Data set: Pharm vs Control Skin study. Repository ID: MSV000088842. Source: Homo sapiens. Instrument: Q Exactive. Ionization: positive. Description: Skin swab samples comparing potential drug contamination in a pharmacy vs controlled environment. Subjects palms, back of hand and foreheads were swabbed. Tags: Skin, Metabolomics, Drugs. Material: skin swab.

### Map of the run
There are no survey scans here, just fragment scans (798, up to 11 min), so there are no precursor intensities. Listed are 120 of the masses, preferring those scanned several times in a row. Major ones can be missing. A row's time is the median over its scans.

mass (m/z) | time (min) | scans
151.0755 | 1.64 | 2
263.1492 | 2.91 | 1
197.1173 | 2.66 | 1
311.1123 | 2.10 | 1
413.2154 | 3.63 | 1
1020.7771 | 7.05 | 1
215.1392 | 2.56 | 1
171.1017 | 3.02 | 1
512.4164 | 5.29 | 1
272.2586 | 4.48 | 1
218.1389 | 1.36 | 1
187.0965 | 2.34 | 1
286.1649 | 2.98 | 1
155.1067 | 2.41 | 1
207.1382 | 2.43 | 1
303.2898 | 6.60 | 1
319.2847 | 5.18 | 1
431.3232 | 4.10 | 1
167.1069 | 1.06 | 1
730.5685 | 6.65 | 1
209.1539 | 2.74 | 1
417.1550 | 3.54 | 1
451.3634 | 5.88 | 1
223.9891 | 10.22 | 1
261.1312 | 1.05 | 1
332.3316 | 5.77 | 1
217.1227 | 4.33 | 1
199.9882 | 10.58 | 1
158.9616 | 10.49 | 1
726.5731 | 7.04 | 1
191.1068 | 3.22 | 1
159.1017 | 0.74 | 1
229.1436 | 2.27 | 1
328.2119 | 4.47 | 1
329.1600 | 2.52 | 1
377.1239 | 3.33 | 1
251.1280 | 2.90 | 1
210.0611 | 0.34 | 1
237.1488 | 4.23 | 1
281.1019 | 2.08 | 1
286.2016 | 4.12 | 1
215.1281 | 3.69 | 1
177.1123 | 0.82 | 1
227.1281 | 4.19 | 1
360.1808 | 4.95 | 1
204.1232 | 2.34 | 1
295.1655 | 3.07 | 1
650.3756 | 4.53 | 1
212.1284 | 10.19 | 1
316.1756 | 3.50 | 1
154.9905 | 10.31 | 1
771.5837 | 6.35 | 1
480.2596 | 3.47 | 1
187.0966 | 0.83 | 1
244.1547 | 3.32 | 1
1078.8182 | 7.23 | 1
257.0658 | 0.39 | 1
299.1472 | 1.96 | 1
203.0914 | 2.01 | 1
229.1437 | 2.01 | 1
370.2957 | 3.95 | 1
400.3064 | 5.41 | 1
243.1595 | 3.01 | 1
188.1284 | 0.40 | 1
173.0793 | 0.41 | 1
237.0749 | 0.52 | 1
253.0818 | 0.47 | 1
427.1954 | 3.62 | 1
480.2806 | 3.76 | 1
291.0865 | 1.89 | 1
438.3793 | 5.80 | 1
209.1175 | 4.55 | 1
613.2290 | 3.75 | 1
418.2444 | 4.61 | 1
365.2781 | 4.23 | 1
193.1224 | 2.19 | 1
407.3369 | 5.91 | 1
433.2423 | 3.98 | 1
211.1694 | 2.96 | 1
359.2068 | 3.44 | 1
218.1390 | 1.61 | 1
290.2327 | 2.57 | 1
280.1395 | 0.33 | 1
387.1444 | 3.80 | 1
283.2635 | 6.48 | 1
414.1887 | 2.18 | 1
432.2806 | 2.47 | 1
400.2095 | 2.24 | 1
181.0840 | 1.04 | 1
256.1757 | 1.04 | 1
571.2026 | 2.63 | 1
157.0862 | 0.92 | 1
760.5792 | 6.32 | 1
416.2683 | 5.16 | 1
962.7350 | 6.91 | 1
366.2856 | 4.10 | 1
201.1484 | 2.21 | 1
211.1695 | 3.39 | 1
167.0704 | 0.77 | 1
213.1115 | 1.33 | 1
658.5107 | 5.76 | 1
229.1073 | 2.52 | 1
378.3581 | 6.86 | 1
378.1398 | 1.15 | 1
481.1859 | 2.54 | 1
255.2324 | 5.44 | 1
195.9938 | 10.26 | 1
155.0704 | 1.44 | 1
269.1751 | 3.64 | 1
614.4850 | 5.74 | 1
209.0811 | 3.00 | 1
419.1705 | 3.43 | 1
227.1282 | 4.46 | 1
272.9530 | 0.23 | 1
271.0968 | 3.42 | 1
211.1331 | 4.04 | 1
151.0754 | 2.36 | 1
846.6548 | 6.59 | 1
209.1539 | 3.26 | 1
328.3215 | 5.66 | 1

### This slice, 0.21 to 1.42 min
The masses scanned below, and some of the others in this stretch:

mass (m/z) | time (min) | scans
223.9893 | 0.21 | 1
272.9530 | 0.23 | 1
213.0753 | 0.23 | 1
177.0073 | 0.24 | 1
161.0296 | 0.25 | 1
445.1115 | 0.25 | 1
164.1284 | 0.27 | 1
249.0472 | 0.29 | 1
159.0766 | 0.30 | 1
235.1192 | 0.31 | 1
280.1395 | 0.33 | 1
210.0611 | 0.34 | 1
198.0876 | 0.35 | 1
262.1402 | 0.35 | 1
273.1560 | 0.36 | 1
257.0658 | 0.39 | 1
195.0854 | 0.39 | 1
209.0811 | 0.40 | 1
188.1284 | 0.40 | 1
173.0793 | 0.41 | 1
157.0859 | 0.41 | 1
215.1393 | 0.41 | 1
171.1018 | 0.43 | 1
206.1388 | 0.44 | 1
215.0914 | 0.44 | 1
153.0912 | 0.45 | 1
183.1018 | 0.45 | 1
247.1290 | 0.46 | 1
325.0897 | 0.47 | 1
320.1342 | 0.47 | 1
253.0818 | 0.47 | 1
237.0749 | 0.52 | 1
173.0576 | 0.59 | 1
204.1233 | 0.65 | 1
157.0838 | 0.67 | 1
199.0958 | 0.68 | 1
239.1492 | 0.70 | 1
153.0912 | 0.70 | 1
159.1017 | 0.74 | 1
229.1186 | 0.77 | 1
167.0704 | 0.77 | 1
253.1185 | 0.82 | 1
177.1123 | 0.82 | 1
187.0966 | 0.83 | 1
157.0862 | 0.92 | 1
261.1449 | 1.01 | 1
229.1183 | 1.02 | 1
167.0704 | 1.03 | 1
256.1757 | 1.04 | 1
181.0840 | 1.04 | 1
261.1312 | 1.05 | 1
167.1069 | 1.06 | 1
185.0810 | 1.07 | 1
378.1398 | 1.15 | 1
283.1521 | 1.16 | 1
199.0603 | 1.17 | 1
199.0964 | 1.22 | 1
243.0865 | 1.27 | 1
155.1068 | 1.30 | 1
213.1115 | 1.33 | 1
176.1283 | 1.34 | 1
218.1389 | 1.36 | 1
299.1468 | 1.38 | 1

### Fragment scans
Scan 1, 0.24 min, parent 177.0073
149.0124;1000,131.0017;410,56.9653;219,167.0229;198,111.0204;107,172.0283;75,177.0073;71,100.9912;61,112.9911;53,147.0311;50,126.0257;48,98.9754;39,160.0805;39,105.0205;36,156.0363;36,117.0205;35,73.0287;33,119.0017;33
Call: Likely calcium adduct ion: CaC4H9O5+. Estimated probability 0.97.

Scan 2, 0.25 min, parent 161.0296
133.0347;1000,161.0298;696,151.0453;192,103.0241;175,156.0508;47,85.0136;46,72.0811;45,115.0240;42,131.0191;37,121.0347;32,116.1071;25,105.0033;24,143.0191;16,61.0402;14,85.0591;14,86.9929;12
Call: Likely magnesium adduct ion: MgC4H9O5+. Estimated probability 0.94.

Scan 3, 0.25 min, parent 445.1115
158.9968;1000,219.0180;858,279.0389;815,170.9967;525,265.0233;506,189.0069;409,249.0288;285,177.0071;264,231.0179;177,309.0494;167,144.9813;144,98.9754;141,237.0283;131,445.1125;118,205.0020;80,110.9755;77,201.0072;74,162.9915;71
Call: Likely metal adduct ion. Estimated probability 0.57.

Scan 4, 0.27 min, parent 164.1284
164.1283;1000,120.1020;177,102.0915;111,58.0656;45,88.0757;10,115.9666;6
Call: [M]+ of C7H18NO3, probably tris(2-hydroxyethyl)-methylazanium, C[N+](CCO)(CCO)CCO. Estimated probability 0.75. Likely class: Organonitrogen compounds.
Peaks: 58.0656 C3H8N+; 88.0757 C4H10NO+ (C3H8O2 lost); 102.0915 C5H12NO+ (C2H6O2 lost); 120.1020 C5H14NO2+ (C2H4O lost); 164.1283 C7H18NO3+ precursor
Ranked candidates for C7H18NO3 [M]+: 0.75 tris(2-hydroxyethyl)-methylazanium, C[N+](CCO)(CCO)CCO; 0.25 something else

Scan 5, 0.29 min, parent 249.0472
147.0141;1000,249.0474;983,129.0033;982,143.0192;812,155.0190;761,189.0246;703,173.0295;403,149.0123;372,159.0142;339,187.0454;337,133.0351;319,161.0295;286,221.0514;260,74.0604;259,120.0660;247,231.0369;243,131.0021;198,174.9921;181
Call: Losses from the precursor: H2O to 231.0369, CO to 221.0514. Fragments with one fitting formula: 74.0604 C3H8NO+.

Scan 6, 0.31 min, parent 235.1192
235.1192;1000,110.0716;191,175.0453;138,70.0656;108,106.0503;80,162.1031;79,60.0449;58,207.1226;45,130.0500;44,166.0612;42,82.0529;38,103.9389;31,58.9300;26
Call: [M+H]+ of C11H14N4O2, probably Cyclo(his-pro), O=C1C(Cc2cnc[nH]2)N=C(O)C2CCCN12. Estimated probability 0.84. Likely class: Carboxylic acids and derivatives.
Peaks: 60.0449 C2H6NO+; 70.0656 C4H8N+ pyrrolinium (proline/pyrrolidine immonium); 110.0716 C5H8N3+ histidine immonium; 162.1031 C9H12N3+ (C2H3NO2 lost); 166.0612 C7H8N3O2+ (C4H7N lost); 235.1192 C11H15N4O2+ precursor
Ranked candidates: 0.84 Cyclo(his-pro), O=C1C(Cc2cnc[nH]2)N=C(O)C2CCCN12 as [M+H]+; 0.04 Histidylproline, NC(Cc1c[nH]cn1)C(=O)N1CCCC1C(=O)O as [M+H-H2O]+; 0.12 something else

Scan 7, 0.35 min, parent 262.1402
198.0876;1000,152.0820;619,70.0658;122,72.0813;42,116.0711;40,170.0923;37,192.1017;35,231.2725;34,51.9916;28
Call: Formula candidates: C10H20N3O5+ 0.82. If right, neutral C10H19N3O5, [M+H]+. Under C10H20N3O5+: fragments: 198.0876 C8H12N3O3+, 152.0820 C7H10N3O+, 72.0813 C4H10N+, 70.0658 C4H8N+.

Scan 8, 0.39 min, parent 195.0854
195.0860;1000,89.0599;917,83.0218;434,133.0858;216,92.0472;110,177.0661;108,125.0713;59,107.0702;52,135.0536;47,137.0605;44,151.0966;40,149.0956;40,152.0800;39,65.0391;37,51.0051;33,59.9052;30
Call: Ion C6H12N4NaO2+, likely [M+Na]+ of C6H12N4O2; structure open. Estimated probability 0.72.
Peaks: 89.0599 C4H9O2+; 92.0472 C4H7NNa+; 125.0713 C6H9N2O+ (H3N2NaO lost); 135.0536 C5H8N2NaO+ (CH4N2O lost); 152.0800 C5H11N3NaO+ (HNCO lost); 195.0860 C6H12N4NaO2+ precursor
Ranked candidates for C6H12N4O2 [M+Na]+: 0.16 NC(=O)NC1CCCN1C(N)=O (in silico); 0.10 Crotonylidene diurea, CC1CC(NC(N)=O)NC(=O)N1; 0.74 something else

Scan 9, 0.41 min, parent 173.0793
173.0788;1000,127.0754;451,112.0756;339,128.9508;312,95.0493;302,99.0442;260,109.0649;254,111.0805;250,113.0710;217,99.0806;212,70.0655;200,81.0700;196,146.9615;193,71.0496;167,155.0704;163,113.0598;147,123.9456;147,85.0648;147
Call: Fragments with one fitting formula: 155.0704 C8H11O3+, 127.0754 C7H11O2+, 113.0710 C5H9N2O+, 113.0598 C6H9O2+, 112.0756 C6H10NO+, 111.0805 C7H11O+, 109.0649 C7H9O+, 99.0806 C6H11O+, 99.0442 C5H7O2+, 95.0493 C6H7O+, 85.0648 C5H9O+, 81.0700 C6H9+, 70.0655 C4H8N+. Often a marker: 70.0655 (proline immonium); isomers are possible.

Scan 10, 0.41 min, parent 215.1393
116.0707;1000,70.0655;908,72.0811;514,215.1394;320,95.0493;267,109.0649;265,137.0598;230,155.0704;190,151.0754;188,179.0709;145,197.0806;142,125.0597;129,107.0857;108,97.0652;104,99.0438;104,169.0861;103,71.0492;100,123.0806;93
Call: Ion C10H19N2O3+, likely [M+H]+ of C10H18N2O3; structure open. A better scan would help confirm this. Estimated probability 0.93.
Peaks: 70.0655 C4H8N+; 71.0492 C4H7O+; 72.0811 C4H10N+; 95.0493 C6H7O+; 97.0652 C6H9O+; 99.0438 C5H7O2+; 107.0857 C8H11+; 109.0649 C7H9O+; 116.0707 C5H10NO2+ (C5H9NO lost); 123.0806 C8H11O+ (C2H8N2O2 lost); 125.0597 C7H9O2+ (C3H10N2O lost); 137.0598 C8H9O2+; 151.0754 C9H11O2+; 155.0704 C8H11O3+ (C2H8N2 lost); 169.0861 C9H13O3+ (CH6N2 lost); 215.1394 C10H19N2O3+ precursor

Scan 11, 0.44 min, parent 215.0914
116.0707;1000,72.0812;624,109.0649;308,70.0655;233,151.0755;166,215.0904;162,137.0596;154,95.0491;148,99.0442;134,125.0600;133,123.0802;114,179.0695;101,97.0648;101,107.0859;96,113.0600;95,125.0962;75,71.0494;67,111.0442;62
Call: Losses from the precursor: 2 H2O to 179.0695, CH2O2 + H2O to 151.0755. Fragments with one fitting formula: 125.0962 C8H13O+, 125.0600 C7H9O2+, 123.0802 C8H11O+, 113.0600 C6H9O2+, 111.0442 C6H7O2+, 109.0649 C7H9O+, 107.0859 C8H11+, 99.0442 C5H7O2+, 97.0648 C6H9O+, 95.0491 C6H7O+, 72.0812 C4H10N+, 71.0494 C4H7O+, 70.0655 C4H8N+. Often a marker: 70.0655 (proline immonium); isomers are possible.

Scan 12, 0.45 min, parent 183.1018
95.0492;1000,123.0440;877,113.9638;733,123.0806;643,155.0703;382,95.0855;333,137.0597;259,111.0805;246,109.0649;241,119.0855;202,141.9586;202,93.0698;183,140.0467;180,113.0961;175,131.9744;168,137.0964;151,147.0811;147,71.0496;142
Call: Losses from the precursor: C2H4 to 155.0703, C2H6O to 137.0597, C2H4O2 to 123.0806, CH2O2 + H2O to 119.0855. Fragments with one fitting formula: 155.0703 C8H11O3+, 137.0964 C9H13O+, 123.0806 C8H11O+, 123.0440 C7H7O2+, 119.0855 C9H11+, 113.0961 C7H13O+, 111.0805 C7H11O+, 109.0649 C7H9O+, 95.0855 C7H11+, 95.0492 C6H7O+, 93.0698 C7H9+, 71.0496 C4H7O+.

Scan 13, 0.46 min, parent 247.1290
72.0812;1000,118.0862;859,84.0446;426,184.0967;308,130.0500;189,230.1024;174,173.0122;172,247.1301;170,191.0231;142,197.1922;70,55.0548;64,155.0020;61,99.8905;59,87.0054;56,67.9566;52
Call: Tentatively gamma-glutamylvaline, CC(C)C(NC(=O)CCC(N)C(=O)O)C(=O)O (C10H18N2O5, [M+H]+). Estimated probability 0.70. Likely class: Carboxylic acids and derivatives.
Peaks: 55.0548 C4H7+; 72.0812 C4H10N+; 84.0446 C4H6NO+; 118.0862 C5H12NO2+; 130.0500 C5H8NO3+; 184.0967 C9H14NO3+ (CH5NO2 lost); 230.1024 C10H16NO5+ (NH3 lost); 247.1301 C10H19N2O5+ precursor
Ranked candidates for C10H18N2O5 [M+H]+: 0.70 gamma-glutamylvaline, CC(C)C(NC(=O)CCC(N)C(=O)O)C(=O)O; 0.04 2-amino-5-[[(1S)-1-carboxybutyl]amino]-5-oxopentanoic acid, CCCC(NC(=O)CCC(N)C(=O)O)C(=O)O; 0.26 something else

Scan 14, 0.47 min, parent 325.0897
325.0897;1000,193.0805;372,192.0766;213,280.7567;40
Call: Composition C13H18NaO8+; not identified further. Another ion of the same compound would help confirm this.

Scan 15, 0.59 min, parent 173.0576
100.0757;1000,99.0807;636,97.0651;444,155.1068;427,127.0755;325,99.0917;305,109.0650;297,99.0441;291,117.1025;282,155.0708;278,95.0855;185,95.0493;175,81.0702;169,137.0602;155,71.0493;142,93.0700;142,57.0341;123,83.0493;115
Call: Ion formula probably C9H10NaO2+. Another ion of the same compound would help confirm this. Some main peaks are unassigned, so the spectrum may be mixed.

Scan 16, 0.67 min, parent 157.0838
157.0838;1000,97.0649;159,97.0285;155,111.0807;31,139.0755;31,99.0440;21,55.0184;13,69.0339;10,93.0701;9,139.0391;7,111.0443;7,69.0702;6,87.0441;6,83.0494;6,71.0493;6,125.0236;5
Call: Fragments with one fitting formula: 99.0440 C5H7O2+, 97.0285 C5H5O2+.

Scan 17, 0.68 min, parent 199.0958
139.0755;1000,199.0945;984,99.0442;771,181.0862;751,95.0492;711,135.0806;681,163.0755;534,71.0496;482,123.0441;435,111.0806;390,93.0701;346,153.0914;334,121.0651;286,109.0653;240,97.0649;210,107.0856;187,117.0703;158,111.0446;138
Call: Losses from the precursor: H2O to 181.0862, 2 H2O to 163.0755, C2H4O2 to 139.0755, CH2O2 + H2O to 135.0806. Fragments with one fitting formula: 153.0914 C9H13O2+, 139.0755 C8H11O2+, 135.0806 C9H11O+, 123.0441 C7H7O2+, 121.0651 C8H9O+, 111.0806 C7H11O+, 111.0446 C6H7O2+, 109.0653 C7H9O+, 107.0856 C8H11+, 99.0442 C5H7O2+, 97.0649 C6H9O+, 95.0492 C6H7O+, 93.0701 C7H9+, 71.0496 C4H7O+.

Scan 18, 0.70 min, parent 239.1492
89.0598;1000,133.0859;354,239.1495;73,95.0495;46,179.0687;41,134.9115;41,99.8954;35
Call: [M+H]+ of C10H22O6, probably pentaethylene glycol, OCCOCCOCCOCCOCCO. Estimated probability 0.88.
Peaks: 89.0598 C4H9O2+ (piece *CCOCCO); 95.0495 C6H7O+; 133.0859 C6H13O3+ (piece *CCOCCOCCO); 239.1495 C10H23O6+ precursor
Ranked candidates for C10H22O6 [M+H]+: 0.88 pentaethylene glycol, OCCOCCOCCOCCOCCO; 0.12 something else

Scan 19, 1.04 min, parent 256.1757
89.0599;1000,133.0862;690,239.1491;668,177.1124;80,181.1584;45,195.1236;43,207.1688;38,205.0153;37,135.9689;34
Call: C10H22O6, seen as [M+NH4]+; assigned to pentaethylene glycol, OCCOCCOCCOCCOCCO. Estimated probability 0.91.
Peaks: 89.0599 C4H9O2+ (piece *CCOCCO); 133.0862 C6H13O3+ (piece *CCOCCOCCO); 177.1124 C8H17O4+ (piece *CCOCCOCCOCCO); 195.1236 C8H19O5+ (piece *OCCOCCOCCOCCO); 239.1491 C10H23O6+ (NH3 lost)
Ranked candidates for C10H22O6 [M+NH4]+: 0.91 pentaethylene glycol, OCCOCCOCCOCCOCCO; 0.09 something else

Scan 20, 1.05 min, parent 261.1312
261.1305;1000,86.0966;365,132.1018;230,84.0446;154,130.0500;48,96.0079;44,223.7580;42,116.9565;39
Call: Elutes with scan 19, and together they fit one molecule, C10H22O6, as [M+NH4]+ there and [M+Na]+ here. Going by this scan only: Fragments with one fitting formula: 132.1018 C6H14NO2+, 96.0079 C4H2NO2+, 86.0966 C5H12N+, 84.0446 C4H6NO+. Often a marker: 86.0966 (leucine or isoleucine immonium), 84.0446 (glutamate or glutamine fragment); isomers are possible.

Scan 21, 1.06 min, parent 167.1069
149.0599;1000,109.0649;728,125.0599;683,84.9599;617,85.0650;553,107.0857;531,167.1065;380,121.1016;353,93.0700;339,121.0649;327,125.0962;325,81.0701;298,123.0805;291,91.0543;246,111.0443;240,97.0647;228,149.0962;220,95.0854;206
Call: Ion C10H15O2+, likely [M+H]+ of C10H14O2; structure open. Estimated probability 0.85.
Peaks: 81.0701 C6H9+ (C4H6O2 lost); 85.0650 C5H9O+ (C5H6O lost); 91.0543 C7H7+ (C3H8O2 lost); 93.0700 C7H9+ (C3H6O2 lost); 95.0854 C7H11+ (C3H4O2 lost); 97.0647 C6H9O+ (C4H6O lost); 107.0857 C8H11+ (C2H4O2 lost); 109.0649 C7H9O+ (C3H6O lost); 111.0443 C6H7O2+ (C4H8 lost); 121.0649 C8H9O+ (C2H6O lost); 121.1016 C9H13+ (CH2O2 lost); 123.0805 C8H11O+ (C2H4O lost); 125.0599 C7H9O2+ (C3H6 lost); 125.0962 C8H13O+ (C2H2O lost); 149.0962 C10H13O+ (H2O lost); 167.1065 C10H15O2+ precursor

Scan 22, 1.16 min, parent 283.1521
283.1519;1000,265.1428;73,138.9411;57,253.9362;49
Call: Ion formula probably C13H24NaO5+. A better scan would help confirm this.

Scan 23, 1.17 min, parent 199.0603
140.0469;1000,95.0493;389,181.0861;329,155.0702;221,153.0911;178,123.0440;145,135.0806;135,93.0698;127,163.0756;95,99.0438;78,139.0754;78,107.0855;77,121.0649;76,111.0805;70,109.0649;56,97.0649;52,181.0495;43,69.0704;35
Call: Tentatively Syringic acid, COc1cc(C(=O)O)cc(OC)c1O or a related isomer (C9H10O5, [M+H]+). Estimated probability 0.52.
Peaks: 93.0698 C7H9+; 95.0493 C6H7O+; 97.0649 C6H9O+; 99.0438 C5H7O2+; 109.0649 C7H9O+ (C2H2O4 lost); 111.0805 C7H11O+ (C2O4 lost); 121.0649 C8H9O+ (CH2O4 lost); 123.0440 C7H7O2+ (C2H4O3 lost); 140.0469 C7H8O3+•; 155.0702 C8H11O3+ (CO2 lost); 181.0495 C9H9O4+ (H2O lost)
Ranked candidates for C9H10O5 [M+H]+: 0.16 Syringic acid, COc1cc(C(=O)O)cc(OC)c1O; 0.16 3-Hydroxy-4,5-dimethoxybenzoic acid, COc1cc(C(=O)O)cc(O)c1OC; 0.68 something else

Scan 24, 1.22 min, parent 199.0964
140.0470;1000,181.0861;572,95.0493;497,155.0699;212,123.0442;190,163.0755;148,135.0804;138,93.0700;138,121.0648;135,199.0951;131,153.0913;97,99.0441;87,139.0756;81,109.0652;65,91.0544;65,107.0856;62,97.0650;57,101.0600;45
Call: Ion C10H15O4+, likely [M+H]+ of C10H14O4; structure open. A better scan would help confirm this. Estimated probability 0.77.
Peaks: 91.0544 C7H7+; 93.0700 C7H9+; 95.0493 C6H7O+; 97.0650 C6H9O+; 99.0441 C5H7O2+; 101.0600 C5H9O2+ (C5H6O2 lost); 107.0856 C8H11+ (C2H4O4 lost); 109.0652 C7H9O+ (C3H6O3 lost); 121.0648 C8H9O+ (C2H6O3 lost); 123.0442 C7H7O2+ (C3H8O2 lost); 135.0804 C9H11O+ (CH2O2 + H2O lost); 139.0756 C8H11O2+ (C2H4O2 lost); 140.0470 C7H8O3+•; 153.0913 C9H13O2+ (CH2O2 lost); 155.0699 C8H11O3+ (C2H4O lost); 163.0755 C10H11O2+ (2 H2O lost); 181.0861 C10H13O3+ (H2O lost); 199.0951 C10H15O4+ precursor

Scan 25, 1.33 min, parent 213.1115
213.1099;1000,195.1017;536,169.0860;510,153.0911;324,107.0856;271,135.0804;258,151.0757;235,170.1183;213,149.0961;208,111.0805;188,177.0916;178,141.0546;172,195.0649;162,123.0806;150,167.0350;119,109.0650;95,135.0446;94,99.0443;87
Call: Losses from the precursor: H2O to 195.1017, C2H4O2 to 153.0911, CH2O2 + H2O to 149.0961. Fragments with one fitting formula: 151.0757 C9H11O2+, 149.0961 C10H13O+, 141.0546 C7H9O3+, 135.0804 C9H11O+, 123.0806 C8H11O+, 111.0805 C7H11O+, 109.0650 C7H9O+, 107.0856 C8H11+, 99.0443 C5H7O2+.

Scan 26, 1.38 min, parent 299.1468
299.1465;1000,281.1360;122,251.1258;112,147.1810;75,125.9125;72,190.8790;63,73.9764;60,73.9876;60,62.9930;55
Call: Ion formula probably C13H24NaO6+.

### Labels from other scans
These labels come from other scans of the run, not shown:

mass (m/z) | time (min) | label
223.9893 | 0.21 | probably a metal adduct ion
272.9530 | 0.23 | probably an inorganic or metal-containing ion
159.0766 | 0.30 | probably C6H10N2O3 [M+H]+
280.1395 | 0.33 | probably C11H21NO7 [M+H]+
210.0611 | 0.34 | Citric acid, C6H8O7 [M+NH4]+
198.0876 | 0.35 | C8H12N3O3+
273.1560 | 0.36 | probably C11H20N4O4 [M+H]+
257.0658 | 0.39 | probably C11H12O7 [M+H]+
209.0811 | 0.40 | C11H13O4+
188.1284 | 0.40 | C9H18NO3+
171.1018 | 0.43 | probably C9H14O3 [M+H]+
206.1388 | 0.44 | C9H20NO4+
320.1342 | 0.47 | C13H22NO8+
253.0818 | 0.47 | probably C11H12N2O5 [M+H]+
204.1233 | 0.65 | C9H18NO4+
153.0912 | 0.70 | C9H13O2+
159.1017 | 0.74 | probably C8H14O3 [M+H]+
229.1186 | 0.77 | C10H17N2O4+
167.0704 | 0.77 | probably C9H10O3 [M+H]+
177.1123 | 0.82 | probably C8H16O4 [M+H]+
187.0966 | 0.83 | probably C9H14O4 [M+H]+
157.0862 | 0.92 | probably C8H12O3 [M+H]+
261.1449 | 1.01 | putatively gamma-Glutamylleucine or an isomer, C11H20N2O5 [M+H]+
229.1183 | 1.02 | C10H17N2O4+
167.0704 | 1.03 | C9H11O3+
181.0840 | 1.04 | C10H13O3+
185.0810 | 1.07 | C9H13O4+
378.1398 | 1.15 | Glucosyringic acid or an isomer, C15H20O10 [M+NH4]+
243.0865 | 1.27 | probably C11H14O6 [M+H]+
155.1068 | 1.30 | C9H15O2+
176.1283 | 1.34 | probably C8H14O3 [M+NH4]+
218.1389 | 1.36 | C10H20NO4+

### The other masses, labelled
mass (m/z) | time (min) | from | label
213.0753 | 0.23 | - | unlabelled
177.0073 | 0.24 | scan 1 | probably a calcium adduct ion
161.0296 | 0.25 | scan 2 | probably a magnesium adduct ion
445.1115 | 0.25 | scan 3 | probably a metal adduct ion
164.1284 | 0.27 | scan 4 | likely tris(2-hydroxyethyl)-methylazanium, C7H18NO3 [M]+, usually a lab contaminant
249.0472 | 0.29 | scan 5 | unlabelled
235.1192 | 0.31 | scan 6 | likely Cyclo(his-pro), C11H14N4O2 [M+H]+
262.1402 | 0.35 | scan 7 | unlabelled
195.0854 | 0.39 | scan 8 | probably C6H12N4O2 [M+Na]+
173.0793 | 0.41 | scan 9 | unlabelled
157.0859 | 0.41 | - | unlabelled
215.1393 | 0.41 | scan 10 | probably C10H18N2O3 [M+H]+
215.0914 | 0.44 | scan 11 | unlabelled
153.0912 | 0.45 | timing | probably [M+H-H2O]+ of the molecule that gives 171.1018 (C9H14O3)
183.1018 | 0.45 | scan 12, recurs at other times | unlabelled (perhaps background, or a peak's tail)
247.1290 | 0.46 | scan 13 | tentatively gamma-glutamylvaline, C10H18N2O5 [M+H]+
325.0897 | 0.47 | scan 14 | probably C13H18NaO8+
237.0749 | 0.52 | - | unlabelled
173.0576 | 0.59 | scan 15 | tentatively C9H10NaO2+ (the spectrum may be mixed)
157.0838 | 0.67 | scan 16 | unlabelled
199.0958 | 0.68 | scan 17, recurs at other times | unlabelled (perhaps background, or a peak's tail)
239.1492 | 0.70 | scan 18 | likely pentaethylene glycol, C10H22O6 [M+H]+, usually a lab contaminant
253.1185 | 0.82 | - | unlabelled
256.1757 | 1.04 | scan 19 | pentaethylene glycol, C10H22O6 [M+NH4]+, usually a lab contaminant
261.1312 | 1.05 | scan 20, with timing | probably [M+Na]+ of the molecule that gives 256.1757 (pentaethylene glycol), usually a lab contaminant
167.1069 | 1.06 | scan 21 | probably C10H14O2 [M+H]+
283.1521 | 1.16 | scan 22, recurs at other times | tentatively C13H24NaO5+ (perhaps background, or a peak's tail)
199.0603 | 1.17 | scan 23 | tentatively Syringic acid or an isomer, C9H10O5 [M+H]+
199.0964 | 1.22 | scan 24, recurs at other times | probably C10H14O4 [M+H]+ (perhaps background, or a peak's tail)
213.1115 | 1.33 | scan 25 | unlabelled
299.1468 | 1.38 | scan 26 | tentatively C13H24NaO6+

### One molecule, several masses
- At 0.43 min, 2 masses probably come from one molecule, C9H14O3: 171.1018 [M+H]+ and 153.0912 [M+H-H2O]+.
- At 1.04 min, 2 masses probably come from one molecule, pentaethylene glycol (C10H22O6), usually a lab contaminant: 256.1757 [M+NH4]+ and 261.1312 [M+Na]+.